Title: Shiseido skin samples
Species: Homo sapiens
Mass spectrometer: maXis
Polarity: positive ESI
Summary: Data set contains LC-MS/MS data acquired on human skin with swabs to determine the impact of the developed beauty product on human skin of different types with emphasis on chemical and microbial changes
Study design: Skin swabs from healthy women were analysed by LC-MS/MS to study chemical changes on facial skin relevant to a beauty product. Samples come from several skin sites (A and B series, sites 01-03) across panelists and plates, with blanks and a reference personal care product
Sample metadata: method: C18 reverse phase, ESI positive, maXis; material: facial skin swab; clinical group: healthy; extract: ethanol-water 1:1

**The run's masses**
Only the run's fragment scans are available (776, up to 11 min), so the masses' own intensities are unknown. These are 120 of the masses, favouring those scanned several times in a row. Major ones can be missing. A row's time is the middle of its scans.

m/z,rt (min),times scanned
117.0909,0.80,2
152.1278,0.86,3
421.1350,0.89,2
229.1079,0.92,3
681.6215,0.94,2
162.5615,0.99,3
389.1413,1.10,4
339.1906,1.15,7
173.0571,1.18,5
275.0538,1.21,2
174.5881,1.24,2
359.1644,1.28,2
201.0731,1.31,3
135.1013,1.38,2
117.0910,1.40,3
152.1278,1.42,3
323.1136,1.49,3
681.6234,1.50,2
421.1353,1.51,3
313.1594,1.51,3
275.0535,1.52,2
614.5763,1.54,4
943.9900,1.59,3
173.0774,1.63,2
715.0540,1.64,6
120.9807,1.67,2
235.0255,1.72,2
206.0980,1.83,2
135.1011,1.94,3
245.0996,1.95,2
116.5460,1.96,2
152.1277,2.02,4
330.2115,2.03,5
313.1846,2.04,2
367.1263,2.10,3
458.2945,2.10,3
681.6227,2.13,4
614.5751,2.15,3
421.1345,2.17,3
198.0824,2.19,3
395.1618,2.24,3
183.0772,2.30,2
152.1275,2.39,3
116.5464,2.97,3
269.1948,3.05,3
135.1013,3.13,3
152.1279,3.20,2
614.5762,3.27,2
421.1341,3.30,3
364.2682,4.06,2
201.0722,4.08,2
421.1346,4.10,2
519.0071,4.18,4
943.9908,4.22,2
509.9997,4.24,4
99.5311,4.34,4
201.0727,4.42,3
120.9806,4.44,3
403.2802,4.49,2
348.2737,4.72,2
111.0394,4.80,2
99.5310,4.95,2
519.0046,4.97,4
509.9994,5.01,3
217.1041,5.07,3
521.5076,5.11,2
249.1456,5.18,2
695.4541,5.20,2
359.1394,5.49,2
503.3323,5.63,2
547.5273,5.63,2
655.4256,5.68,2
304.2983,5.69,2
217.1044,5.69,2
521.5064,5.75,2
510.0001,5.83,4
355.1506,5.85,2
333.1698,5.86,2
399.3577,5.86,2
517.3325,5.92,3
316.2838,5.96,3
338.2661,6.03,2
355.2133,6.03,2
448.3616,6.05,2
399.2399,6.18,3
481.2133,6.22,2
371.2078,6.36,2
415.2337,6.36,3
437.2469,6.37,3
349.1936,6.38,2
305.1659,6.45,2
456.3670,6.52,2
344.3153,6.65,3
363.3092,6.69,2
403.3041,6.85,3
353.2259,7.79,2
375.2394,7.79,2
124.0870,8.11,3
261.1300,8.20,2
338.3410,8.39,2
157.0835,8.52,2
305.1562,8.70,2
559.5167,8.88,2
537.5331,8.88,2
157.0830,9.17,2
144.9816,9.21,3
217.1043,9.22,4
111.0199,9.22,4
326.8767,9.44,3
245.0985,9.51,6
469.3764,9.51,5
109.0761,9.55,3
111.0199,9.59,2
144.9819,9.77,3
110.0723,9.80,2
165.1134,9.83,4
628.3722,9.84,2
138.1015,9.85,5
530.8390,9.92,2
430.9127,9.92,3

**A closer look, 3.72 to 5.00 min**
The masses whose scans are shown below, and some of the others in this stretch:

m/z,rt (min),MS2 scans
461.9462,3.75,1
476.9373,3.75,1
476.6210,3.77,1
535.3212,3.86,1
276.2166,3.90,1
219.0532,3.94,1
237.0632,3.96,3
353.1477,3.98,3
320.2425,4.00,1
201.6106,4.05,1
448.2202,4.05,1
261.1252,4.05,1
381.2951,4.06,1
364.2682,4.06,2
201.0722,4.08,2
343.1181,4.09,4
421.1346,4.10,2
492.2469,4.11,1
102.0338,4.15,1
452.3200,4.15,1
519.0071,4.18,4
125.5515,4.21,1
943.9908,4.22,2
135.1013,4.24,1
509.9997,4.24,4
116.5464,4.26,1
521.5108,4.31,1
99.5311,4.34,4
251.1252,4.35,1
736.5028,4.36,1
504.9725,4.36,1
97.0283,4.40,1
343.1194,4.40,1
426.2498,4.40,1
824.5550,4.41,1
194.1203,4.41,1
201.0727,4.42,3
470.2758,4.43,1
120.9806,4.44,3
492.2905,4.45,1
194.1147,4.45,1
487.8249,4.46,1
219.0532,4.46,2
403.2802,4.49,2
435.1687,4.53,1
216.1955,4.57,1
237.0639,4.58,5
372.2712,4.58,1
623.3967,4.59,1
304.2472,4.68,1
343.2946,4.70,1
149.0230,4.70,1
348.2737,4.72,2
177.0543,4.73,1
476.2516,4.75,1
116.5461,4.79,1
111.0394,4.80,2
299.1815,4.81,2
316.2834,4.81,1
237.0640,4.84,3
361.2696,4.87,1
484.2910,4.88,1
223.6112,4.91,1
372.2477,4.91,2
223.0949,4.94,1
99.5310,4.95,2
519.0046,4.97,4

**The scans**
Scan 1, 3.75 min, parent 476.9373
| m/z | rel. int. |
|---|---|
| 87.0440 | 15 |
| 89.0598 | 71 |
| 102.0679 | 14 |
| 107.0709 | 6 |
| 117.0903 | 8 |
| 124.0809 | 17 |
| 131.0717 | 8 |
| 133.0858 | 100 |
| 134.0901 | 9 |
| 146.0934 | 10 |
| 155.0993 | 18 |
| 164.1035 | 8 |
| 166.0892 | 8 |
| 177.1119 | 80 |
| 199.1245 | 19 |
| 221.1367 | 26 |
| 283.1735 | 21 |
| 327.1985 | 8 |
By mass alone: 89.0598 C4H9O2+, 87.0440 C4H7O2+. Commonly read as 89.0598 (polyethylene glycol unit), though other structures fit. No confident formula. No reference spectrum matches.

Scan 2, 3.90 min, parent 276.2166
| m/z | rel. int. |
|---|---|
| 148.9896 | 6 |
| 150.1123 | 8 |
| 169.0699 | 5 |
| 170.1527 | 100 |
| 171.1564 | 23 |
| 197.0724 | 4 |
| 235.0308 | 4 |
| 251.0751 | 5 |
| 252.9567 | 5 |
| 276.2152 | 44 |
By mass alone: 150.1123 C6H16NO3+. Ranked ion formulas (unconfirmed): C14H30NO4+ 0.13. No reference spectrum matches.

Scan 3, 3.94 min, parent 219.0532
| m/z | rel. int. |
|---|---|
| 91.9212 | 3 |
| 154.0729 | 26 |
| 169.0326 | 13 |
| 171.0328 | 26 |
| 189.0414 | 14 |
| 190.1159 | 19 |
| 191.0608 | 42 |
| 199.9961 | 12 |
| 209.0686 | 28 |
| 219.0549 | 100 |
Tentative composition C14H7N2O+. Possibly formed in the source.

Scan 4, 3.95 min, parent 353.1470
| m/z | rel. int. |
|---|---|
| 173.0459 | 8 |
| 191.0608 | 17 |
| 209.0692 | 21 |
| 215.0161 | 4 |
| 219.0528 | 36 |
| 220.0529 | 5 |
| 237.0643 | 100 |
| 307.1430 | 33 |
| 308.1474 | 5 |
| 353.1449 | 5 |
Tentative composition C20H21N2O4+. Confidence 0.71.
Peak assignments: 191.0608 = C13H7N2+; 209.0692 = C13H9N2O+; 237.0643 = C14H9N2O2+; 307.1430 = C19H19N2O2+

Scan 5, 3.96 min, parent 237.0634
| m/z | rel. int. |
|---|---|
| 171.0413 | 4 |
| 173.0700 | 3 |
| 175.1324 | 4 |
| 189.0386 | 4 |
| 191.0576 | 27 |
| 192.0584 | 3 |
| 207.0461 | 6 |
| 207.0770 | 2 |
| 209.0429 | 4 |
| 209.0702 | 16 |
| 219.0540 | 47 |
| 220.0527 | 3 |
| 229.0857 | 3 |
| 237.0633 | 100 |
Likely metal adduct ion. Confidence 0.87.

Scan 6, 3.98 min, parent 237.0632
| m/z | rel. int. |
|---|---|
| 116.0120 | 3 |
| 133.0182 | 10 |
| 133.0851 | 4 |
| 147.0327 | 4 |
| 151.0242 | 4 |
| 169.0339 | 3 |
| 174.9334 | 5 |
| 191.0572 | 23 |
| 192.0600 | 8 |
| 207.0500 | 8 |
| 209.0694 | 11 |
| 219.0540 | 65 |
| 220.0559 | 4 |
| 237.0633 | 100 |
Likely metal adduct ion. Confidence 0.87.

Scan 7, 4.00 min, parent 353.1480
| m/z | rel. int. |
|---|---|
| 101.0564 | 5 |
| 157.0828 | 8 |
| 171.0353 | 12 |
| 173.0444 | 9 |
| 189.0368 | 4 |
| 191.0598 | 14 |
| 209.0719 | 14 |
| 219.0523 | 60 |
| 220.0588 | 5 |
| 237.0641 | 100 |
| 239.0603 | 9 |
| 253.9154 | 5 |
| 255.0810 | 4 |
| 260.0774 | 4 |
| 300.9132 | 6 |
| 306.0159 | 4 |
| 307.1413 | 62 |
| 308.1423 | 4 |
Tentative composition C20H21N2O4+. Confidence 0.71.
Peak assignments: 191.0598 = C13H7N2+; 209.0719 = C13H9N2O+; 220.0588 = C11H10NO4+; 237.0641 = C14H9N2O2+; 255.0810 = C19H11O+; 307.1413 = C19H19N2O2+

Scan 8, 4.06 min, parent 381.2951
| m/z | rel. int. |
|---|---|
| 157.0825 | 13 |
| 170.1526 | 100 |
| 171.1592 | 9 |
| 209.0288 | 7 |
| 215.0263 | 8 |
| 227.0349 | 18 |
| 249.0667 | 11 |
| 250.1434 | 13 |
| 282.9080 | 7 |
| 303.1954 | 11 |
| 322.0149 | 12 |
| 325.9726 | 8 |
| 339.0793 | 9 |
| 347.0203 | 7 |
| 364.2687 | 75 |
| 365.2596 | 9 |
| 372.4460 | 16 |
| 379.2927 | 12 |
Losses from the precursor: NH3 to 364.2687. Ranked ion formulas (unconfirmed): C18H41N2O6+ 0.27. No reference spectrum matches.

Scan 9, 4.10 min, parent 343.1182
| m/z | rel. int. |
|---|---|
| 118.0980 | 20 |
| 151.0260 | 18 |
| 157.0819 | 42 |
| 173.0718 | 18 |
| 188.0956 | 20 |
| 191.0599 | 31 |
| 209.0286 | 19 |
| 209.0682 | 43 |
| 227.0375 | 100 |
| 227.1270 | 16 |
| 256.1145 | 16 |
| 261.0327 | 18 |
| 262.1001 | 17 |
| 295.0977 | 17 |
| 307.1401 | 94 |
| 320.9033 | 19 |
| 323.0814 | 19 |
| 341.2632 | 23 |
Losses from the precursor: HCl to 307.1401. By mass alone: 118.0980 C4H12N3O+. No confident formula. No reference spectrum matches.

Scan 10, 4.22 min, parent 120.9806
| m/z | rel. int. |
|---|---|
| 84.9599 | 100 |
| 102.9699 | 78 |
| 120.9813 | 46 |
Reads as calcium adduct ion (CaCH5O4+). This scan alone may not settle the call. Confidence 0.79.

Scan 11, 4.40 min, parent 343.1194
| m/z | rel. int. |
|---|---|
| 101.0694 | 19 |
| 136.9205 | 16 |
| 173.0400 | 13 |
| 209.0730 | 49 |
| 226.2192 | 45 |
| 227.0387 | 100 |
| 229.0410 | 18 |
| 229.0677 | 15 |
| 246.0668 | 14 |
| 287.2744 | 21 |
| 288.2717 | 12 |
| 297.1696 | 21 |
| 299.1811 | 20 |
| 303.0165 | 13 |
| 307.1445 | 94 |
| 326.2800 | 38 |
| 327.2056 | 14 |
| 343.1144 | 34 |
Losses from the precursor: HCl to 307.1445. By mass alone: 101.0694 C4H9N2O+. Ranked ion formulas (unconfirmed): C19H20ClN2O2+ 0.21. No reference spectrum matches.

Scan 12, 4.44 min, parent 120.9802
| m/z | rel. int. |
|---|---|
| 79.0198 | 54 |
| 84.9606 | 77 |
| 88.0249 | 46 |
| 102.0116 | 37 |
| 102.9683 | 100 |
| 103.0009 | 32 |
Likely inorganic or metal-containing ion. This scan alone may not settle the call. Confidence 0.71.

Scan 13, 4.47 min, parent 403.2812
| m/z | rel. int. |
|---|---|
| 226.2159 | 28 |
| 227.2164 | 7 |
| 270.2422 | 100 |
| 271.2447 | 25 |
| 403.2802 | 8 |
Tentative composition C20H39N2O6+. Confidence 0.52.
Peak assignments: 226.2159 = C14H28NO+; 270.2422 = C16H32NO2+; 403.2802 = C20H39N2O6+ (precursor)
Chance of each structure for C20H38N2O6 [M+H]+: CCCCCCCCCCCC(=O)N(CCO)CCN(CC(=O)O)CC(=O)O: 0.43; other: 0.57

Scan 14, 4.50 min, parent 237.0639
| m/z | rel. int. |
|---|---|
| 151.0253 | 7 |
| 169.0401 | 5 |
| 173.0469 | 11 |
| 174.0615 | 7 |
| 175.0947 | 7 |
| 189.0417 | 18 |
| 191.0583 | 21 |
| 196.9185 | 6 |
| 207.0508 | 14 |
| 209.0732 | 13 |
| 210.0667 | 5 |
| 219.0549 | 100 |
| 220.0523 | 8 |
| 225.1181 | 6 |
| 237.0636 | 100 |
Tentative composition C14H9N2O2+. This scan alone may not settle the call. Confidence 0.68.
Peak assignments: 191.0583 = C13H7N2+; 209.0732 = C13H9N2O+; 237.0636 = C14H9N2O2+ (precursor)

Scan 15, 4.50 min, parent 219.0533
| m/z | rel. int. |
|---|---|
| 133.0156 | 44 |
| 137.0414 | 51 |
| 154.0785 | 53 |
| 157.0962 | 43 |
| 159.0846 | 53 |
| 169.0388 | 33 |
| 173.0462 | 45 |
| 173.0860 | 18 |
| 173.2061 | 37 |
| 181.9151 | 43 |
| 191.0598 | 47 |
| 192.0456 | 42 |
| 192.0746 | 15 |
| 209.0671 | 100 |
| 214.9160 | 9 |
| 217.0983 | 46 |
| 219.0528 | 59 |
Losses from the precursor: CO to 191.0598, CH2O2 to 173.0462. No confident formula. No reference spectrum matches.

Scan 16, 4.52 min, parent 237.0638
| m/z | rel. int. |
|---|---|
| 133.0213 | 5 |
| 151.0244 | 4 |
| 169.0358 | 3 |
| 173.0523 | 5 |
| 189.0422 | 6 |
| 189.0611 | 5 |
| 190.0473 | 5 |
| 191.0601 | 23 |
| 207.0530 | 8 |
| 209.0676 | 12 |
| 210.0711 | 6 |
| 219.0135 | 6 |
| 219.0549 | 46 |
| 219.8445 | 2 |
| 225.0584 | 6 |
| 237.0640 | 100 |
Tentative composition C14H9N2O2+. This scan alone may not settle the call. Confidence 0.68.
Peak assignments: 191.0601 = C13H7N2+; 237.0640 = C14H9N2O2+ (precursor)

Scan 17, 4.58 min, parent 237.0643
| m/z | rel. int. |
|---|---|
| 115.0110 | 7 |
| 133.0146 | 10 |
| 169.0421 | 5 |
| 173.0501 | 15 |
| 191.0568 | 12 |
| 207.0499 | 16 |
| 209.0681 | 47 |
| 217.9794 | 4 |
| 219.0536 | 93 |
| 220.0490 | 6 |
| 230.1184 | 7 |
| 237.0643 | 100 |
Likely metal adduct ion. Confidence 0.87.

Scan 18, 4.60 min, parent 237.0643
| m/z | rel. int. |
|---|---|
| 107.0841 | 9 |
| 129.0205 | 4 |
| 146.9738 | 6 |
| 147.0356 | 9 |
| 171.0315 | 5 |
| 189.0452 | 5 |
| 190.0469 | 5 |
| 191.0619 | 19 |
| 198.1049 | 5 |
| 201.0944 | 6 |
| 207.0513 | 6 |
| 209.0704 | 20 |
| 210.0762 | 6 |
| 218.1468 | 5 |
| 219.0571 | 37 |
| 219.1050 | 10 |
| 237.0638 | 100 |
Tentative composition C14H9N2O2+. Confidence 0.71.
Peak assignments: 191.0619 = C13H7N2+; 209.0704 = C13H9N2O+; 237.0638 = C14H9N2O2+ (precursor)

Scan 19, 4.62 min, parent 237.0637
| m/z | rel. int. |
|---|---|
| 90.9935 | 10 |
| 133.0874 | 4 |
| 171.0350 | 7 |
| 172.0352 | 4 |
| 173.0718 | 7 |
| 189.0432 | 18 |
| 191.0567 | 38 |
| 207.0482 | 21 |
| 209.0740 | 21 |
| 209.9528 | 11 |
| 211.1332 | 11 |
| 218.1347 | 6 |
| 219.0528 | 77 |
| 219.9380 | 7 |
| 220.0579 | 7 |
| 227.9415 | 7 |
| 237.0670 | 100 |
Likely metal adduct ion. Confidence 0.87.

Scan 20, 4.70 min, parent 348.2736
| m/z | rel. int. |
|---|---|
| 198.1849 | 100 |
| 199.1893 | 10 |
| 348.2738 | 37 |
C18H38NO5+; most likely C18H37NO5 as [M+H]+. No structure assigned. Confidence 1.00.
Peak assignments: 198.1849 = C12H24NO+; 348.2738 = C18H38NO5+ (precursor)
Chance of each structure for C18H37NO5 [M+H]+: CCCCCCCCCC(=O)NCCOCCOCCOCCO (in silico): 0.23; other: 0.77

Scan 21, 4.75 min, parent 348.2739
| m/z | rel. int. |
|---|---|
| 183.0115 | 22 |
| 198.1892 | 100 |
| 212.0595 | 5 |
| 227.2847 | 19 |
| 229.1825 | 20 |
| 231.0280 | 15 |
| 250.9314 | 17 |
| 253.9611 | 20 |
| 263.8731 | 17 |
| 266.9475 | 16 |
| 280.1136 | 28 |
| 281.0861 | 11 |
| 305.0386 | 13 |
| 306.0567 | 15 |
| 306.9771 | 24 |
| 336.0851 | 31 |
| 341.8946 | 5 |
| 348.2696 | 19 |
Ion formula C18H38NO5+; adduct and structure open. This scan alone may not settle the call. Some main peaks are unassigned, so the spectrum may be mixed.

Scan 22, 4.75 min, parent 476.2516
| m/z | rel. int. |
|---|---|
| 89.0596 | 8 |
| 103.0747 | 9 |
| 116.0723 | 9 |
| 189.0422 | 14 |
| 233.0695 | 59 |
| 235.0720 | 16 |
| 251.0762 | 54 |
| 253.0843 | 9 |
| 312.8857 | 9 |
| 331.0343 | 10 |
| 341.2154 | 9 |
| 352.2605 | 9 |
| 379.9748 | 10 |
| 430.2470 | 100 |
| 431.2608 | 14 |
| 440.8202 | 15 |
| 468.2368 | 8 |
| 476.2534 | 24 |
Losses from the precursor: CH2O2 to 430.2470. By mass alone: 116.0723 C5H10NO2+, 89.0596 C4H9O2+. No confident formula. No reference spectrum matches.

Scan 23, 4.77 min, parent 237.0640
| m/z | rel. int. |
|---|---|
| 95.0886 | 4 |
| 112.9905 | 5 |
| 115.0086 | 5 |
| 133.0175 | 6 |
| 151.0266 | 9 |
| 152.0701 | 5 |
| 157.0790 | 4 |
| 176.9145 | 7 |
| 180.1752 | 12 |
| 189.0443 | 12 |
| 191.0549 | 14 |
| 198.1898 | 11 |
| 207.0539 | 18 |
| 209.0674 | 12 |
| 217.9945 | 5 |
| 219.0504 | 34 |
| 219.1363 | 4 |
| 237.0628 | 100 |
Likely metal adduct ion. Confidence 0.87.

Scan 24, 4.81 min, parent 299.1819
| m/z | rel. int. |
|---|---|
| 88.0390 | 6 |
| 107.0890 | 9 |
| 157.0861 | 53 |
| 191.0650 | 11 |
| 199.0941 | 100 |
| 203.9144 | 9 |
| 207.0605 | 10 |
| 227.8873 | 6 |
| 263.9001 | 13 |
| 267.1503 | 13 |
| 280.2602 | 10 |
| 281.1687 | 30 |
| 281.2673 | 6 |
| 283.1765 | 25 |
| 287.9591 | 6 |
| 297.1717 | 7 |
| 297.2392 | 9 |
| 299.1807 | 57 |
By mass alone: 88.0390 C3H6NO2+. Ranked ion formulas (unconfirmed): C11H27N2O7+ 0.13. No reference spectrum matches.

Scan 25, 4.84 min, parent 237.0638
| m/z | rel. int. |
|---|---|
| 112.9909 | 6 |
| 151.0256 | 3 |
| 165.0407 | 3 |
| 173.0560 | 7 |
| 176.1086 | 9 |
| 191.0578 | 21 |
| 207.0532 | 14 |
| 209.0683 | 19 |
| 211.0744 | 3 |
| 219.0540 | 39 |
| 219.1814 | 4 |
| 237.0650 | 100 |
Likely metal adduct ion. Confidence 0.87.

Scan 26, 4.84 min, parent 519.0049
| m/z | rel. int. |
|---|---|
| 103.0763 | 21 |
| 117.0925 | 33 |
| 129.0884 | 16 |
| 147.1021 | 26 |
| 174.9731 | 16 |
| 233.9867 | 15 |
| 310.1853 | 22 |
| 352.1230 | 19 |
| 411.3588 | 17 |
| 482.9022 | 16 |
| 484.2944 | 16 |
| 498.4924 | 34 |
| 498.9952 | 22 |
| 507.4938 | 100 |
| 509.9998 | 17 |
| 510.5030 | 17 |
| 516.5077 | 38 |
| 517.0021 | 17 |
Losses from the precursor: HF to 498.9952. No confident formula. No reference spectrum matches.

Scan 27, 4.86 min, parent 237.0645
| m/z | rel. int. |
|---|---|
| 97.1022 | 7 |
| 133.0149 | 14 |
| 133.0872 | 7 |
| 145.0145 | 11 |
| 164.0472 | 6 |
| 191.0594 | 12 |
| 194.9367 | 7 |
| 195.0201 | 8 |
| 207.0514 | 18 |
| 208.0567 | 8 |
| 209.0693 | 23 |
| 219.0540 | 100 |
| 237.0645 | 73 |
Likely metal adduct ion. This scan alone may not settle the call. Confidence 0.85.

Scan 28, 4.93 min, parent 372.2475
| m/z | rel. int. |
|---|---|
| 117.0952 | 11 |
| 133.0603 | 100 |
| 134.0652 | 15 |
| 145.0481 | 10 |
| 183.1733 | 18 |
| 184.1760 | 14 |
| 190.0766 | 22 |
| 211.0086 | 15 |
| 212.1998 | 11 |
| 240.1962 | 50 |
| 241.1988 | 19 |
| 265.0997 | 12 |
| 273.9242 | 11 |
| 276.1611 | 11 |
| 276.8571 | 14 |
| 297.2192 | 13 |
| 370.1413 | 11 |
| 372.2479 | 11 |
[M+H]+ of C18H33N3O5; a weak lead is CCCCCCCCCCCC(=O)NCC(=O)NCC(=O)NCC(=O)O or something close to it. This scan alone may not settle the call. Confidence 0.69.
Peak assignments: 133.0603 = C4H9N2O3+; 183.1733 = C12H23O+; 212.1998 = C13H26NO+; 240.1962 = C14H26NO2+; 276.1611 = C16H22NO3+; 297.2192 = C16H29N2O3+; 372.2479 = C18H34N3O5+ (precursor)

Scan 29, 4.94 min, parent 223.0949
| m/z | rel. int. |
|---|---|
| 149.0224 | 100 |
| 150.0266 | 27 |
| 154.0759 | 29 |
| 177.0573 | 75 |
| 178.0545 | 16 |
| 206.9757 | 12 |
Ion formula C12H15O4+; adduct and structure open. This scan alone may not settle the call. Some main peaks are unassigned, so the spectrum may be mixed.

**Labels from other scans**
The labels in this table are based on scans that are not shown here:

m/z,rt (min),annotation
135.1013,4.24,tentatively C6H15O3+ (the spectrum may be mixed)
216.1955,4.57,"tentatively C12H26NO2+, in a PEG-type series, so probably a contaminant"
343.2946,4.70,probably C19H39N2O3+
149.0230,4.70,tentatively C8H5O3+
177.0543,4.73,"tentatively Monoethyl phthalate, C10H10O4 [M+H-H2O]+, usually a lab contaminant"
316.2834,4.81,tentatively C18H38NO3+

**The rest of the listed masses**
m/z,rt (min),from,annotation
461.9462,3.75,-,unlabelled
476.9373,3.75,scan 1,unlabelled
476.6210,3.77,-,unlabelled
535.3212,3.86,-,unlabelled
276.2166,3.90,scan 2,unlabelled
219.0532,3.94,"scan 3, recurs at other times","tentatively C14H7N2O+ (perhaps background, or a peak's tail)"
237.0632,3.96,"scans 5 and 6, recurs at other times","probably a metal adduct ion (perhaps background, or a peak's tail)"
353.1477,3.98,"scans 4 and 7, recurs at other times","tentatively C20H21N2O4+ (perhaps background, or a peak's tail)"
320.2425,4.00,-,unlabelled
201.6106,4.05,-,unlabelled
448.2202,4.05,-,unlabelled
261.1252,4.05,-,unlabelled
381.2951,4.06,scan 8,unlabelled
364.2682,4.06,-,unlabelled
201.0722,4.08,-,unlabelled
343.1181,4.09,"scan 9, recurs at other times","unlabelled (perhaps background, or a peak's tail)"
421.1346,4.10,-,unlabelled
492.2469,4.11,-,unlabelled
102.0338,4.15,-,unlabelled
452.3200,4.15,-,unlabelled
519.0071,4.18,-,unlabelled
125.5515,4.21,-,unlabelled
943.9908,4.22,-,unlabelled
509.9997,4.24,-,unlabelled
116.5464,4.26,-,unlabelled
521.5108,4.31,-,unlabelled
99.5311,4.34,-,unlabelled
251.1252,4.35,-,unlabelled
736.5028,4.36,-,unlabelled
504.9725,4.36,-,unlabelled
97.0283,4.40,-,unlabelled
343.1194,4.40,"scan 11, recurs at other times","unlabelled (perhaps background, or a peak's tail)"
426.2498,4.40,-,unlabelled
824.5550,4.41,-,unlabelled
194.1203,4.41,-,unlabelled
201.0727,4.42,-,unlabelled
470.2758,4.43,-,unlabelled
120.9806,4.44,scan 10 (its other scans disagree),probably a calcium adduct ion
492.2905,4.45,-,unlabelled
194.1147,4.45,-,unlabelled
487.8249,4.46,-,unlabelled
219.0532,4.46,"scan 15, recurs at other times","unlabelled (perhaps background, or a peak's tail)"
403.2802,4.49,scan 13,tentatively C20H39N2O6+
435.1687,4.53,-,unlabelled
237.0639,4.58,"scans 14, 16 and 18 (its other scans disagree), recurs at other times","tentatively C14H9N2O2+ (perhaps background, or a peak's tail)"
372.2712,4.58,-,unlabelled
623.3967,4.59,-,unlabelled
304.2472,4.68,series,"likely an ethoxylated polymer, one of a series with steps of C2H4O"
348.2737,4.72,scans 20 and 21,"probably C18H37NO5 [M+H]+, in a PEG-type series, so probably a contaminant"
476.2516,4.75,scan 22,unlabelled
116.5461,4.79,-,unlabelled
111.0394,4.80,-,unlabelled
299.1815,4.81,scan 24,unlabelled
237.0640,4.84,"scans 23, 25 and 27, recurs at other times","probably a metal adduct ion (perhaps background, or a peak's tail)"
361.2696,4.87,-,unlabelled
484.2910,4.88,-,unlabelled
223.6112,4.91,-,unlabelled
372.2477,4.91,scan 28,"tentatively CCCCCCCCCCCC(=O)NCC(=O)NCC(=O)NCC(=O)O or an isomer, C18H33N3O5 [M+H]+"
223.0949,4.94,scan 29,probably C12H15O4+ (the spectrum may be mixed)
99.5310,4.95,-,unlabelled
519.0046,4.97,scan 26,unlabelled